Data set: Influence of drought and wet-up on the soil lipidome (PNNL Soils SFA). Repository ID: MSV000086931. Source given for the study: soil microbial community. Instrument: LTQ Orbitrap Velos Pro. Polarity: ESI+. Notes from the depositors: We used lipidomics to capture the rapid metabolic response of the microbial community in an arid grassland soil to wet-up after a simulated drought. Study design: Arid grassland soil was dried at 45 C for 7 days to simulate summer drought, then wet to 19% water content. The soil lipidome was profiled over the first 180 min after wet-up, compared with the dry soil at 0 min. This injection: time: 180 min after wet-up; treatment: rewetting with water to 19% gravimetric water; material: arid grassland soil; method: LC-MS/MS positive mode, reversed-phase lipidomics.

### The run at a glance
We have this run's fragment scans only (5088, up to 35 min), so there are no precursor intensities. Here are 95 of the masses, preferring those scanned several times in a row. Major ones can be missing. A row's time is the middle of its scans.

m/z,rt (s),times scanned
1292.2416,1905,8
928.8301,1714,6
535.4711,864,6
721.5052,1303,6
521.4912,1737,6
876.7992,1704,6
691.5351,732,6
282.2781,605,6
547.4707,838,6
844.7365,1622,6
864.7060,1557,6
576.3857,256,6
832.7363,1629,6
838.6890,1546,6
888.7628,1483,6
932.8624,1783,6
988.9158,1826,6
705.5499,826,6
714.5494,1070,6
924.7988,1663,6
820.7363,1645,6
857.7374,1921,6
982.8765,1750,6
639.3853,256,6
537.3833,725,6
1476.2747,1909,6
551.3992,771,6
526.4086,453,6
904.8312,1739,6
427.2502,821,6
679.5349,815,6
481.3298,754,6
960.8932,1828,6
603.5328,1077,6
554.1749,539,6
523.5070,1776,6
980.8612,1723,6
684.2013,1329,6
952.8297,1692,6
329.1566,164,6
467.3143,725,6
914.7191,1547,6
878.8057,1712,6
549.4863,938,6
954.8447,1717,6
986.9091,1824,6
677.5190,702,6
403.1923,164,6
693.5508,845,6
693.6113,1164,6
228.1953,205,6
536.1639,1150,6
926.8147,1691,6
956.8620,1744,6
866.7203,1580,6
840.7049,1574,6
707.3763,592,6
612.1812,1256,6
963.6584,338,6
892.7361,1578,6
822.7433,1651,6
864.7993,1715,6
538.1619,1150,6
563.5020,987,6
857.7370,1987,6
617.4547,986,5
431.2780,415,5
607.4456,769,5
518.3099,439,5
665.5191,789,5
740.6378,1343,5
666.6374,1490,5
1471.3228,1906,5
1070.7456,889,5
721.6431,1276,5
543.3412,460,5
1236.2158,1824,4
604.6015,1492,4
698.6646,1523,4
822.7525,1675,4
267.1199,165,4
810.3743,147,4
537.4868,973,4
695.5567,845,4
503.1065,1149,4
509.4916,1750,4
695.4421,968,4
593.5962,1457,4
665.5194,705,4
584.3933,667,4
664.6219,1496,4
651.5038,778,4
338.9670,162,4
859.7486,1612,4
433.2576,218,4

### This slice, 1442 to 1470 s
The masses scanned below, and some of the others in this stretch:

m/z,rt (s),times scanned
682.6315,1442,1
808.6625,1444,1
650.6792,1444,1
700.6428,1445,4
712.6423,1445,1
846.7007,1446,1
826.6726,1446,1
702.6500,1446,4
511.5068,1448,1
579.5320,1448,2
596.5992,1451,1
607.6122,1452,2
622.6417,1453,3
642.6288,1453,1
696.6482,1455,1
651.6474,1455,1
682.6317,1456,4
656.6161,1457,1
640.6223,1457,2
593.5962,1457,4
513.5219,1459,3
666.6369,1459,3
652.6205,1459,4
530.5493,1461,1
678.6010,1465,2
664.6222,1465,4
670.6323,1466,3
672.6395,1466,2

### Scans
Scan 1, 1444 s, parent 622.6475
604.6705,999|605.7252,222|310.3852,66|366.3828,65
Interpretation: Best ion formula, uncertain: C41H84NO2+.

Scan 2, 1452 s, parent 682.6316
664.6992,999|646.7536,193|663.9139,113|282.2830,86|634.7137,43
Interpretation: Reads as inorganic or metal-containing ion. Estimated probability 0.80.

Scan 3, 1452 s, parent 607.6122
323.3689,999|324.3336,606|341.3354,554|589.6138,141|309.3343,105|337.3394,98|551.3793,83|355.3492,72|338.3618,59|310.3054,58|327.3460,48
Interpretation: Ion formula C39H79N2O2+; adduct and structure open. A better scan would help confirm this.

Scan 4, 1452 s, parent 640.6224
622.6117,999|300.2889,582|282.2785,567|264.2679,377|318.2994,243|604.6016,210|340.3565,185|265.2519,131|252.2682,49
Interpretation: Likely the lipid Cer 40:0;O3 (C40H81NO4, [M+H]+). Estimated probability 0.77.
Peak formulas, by exact mass: 622.6117 C40H80NO3+ (H2O lost); 604.6016 C40H78NO2+ (2 H2O lost); 340.3565 C22H46NO+; 318.2994 C18H40NO3+; 300.2889 C18H38NO2+; 282.2785 C18H36NO+; 265.2519 C18H33O+; 264.2679 C18H34N+; 252.2682 C17H34N+

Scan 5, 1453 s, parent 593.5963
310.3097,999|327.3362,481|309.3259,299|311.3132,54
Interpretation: Likely CCCCCCCCCCCCCCCCCC(=O)NCCNC(=O)CCCCCCCCCCCCCCCCC or a close isomer (C38H76N2O2, [M+H]+). Estimated probability 0.75. Likely class: Fatty Acyls.
Peak formulas, by exact mass: 327.3362 C20H43N2O+; 310.3097 C20H40NO+; 309.3259 C20H41N2+

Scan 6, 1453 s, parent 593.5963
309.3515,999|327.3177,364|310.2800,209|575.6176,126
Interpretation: Best ion formula, uncertain: C38H77N2O2+. Estimated probability 0.68.
Ranked candidates for C38H76N2O2 [M+H]+: CCCCCCCCCCCCCCCCCC(=O)NCCNC(=O)CCCCCCCCCCCCCCCCC, p=0.12; 19-methylheptatriacontanediamide, CC(CCCCCCCCCCCCCCCCCC(N)=O)CCCCCCCCCCCCCCCCCC(N)=O, p=0.03; not listed, p=0.85
Peak formulas, by exact mass: 309.3515 C22H45+

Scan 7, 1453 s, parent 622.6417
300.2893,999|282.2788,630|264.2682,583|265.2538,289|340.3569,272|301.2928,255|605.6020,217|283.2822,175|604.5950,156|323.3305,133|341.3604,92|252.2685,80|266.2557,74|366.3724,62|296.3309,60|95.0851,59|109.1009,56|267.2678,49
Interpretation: Small ions: 109.1009 C8H13+, 95.0851 C7H11+. No confident formula. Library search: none.

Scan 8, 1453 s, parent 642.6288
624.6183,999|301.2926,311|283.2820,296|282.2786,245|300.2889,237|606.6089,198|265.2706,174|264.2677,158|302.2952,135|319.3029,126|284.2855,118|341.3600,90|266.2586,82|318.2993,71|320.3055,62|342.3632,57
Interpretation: Best ion formula, uncertain: C40H82NO4+. The selected precursor is its M+2 isotope peak.

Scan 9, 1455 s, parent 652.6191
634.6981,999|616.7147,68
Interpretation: Reads as inorganic or metal-containing ion. Estimated probability 0.65.

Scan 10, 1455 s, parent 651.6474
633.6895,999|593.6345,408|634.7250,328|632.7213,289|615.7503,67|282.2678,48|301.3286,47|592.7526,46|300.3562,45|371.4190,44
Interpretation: Reads as inorganic or metal-containing ion. Estimated probability 0.65.

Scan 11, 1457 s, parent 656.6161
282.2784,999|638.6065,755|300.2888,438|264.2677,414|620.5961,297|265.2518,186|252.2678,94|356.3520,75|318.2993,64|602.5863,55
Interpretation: A weak lead: Cer 40:0;O4, C40H81NO5, [M+H]+. Estimated probability 0.55.
Peak formulas, by exact mass: 638.6065 C40H80NO4+ (H2O lost); 620.5961 C40H78NO3+ (2 H2O lost); 602.5863 C40H76NO2+ (3 H2O lost); 356.3520 C22H46NO2+; 318.2993 C18H40NO3+; 300.2888 C18H38NO2+; 282.2784 C18H36NO+; 265.2518 C18H33O+; 264.2677 C18H34N+; 252.2678 C17H34N+

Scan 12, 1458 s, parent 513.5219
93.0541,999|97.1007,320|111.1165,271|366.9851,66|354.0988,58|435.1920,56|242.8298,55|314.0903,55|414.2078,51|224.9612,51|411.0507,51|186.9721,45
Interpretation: Tentative formulas, best first: C33H69O3+ 0.66. Top candidate: [M+H]+ of C33H68O3. Under C33H69O3+: fragment formulas: 111.1165 C8H15+, 97.1007 C7H13+, 93.0541 C3H9O3+. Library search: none.

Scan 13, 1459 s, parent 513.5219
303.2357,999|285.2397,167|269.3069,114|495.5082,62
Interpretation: Ion formula C33H69O3+; adduct and structure open. A better scan would help confirm this. Some main peaks are unassigned, so the spectrum may be mixed.

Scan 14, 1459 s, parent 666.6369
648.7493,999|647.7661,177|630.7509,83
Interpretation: Best ion formula, uncertain: C42H84NO4+. Some main peaks are unassigned, so the spectrum may be mixed.

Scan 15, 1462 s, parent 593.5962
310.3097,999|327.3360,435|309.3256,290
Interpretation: Likely CCCCCCCCCCCCCCCCCC(=O)NCCNC(=O)CCCCCCCCCCCCCCCCC or a close isomer (C38H76N2O2, [M+H]+). Estimated probability 0.75. Likely class: Fatty Acyls.
Peak formulas, by exact mass: 327.3360 C20H43N2O+; 310.3097 C20H40NO+; 309.3256 C20H41N2+

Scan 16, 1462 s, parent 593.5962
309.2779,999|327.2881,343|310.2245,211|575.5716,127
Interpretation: Likely CCCCCCCCCCCCCCCCCC(=O)NCCNC(=O)CCCCCCCCCCCCCCCCC or a close isomer (C38H76N2O2, [M+H]+). Estimated probability 0.71. Likely class: Fatty Acyls. A better scan would help confirm this.
Peak formulas, by exact mass: 309.2779 C20H37O2+

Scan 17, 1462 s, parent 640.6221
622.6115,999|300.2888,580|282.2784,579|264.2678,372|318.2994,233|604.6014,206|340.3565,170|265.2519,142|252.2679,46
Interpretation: Likely the lipid Cer 40:0;O3 (C40H81NO4, [M+H]+). Estimated probability 0.77.
Peak formulas, by exact mass: 622.6115 C40H80NO3+ (H2O lost); 604.6014 C40H78NO2+ (2 H2O lost); 340.3565 C22H46NO+; 318.2994 C18H40NO3+; 300.2888 C18H38NO2+; 282.2784 C18H36NO+; 265.2519 C18H33O+; 264.2678 C18H34N+; 252.2679 C17H34N+

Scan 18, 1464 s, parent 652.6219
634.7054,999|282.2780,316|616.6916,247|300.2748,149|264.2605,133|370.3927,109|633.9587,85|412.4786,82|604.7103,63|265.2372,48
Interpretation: Best ion formula, uncertain: C41H82NO4+. Some main peaks are unassigned, so the spectrum may be mixed.

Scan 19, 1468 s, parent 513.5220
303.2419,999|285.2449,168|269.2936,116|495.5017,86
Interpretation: Ion formula C33H69O3+; adduct and structure open. A better scan would help confirm this. Some main peaks are unassigned, so the spectrum may be mixed.

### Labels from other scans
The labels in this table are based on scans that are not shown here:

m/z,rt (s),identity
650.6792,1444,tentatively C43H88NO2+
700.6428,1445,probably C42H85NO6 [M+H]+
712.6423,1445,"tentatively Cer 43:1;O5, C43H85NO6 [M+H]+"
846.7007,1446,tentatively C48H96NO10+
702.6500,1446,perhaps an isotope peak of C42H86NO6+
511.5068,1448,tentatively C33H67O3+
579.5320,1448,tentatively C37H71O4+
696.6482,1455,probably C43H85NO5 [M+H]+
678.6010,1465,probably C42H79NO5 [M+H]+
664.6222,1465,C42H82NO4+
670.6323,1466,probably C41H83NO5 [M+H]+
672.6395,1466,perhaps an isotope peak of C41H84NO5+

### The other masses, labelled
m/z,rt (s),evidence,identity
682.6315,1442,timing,probably [M+H-H2O]+ of the molecule that gives 700.6428 (C42H85NO6)
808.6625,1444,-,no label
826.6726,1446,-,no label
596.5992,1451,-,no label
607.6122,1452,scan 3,probably C39H79N2O2+
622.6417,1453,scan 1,tentatively C41H84NO2+
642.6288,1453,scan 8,perhaps an isotope peak of C40H82NO4+
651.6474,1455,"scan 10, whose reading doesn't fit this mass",no label
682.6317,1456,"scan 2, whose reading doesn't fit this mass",no label
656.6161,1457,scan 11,"tentatively Cer 40:0;O4, C40H81NO5 [M+H]+"
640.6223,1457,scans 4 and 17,"likely Cer 40:0;O3, C40H81NO4 [M+H]+"
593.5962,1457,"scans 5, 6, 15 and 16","likely CCCCCCCCCCCCCCCCCC(=O)NCCNC(=O)CCCCCCCCCCCCCCCCC or an isomer, C38H76N2O2 [M+H]+, usually a lab contaminant"
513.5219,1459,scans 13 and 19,probably C33H69O3+ (the spectrum may be mixed)
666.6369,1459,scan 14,tentatively C42H84NO4+ (the spectrum may be mixed)
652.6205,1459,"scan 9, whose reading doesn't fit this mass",no label
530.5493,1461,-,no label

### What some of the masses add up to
- At 1445 s, 2 masses probably come from one molecule, C42H85NO6: 700.6428 [M+H]+ and 682.6315 [M+H-H2O]+.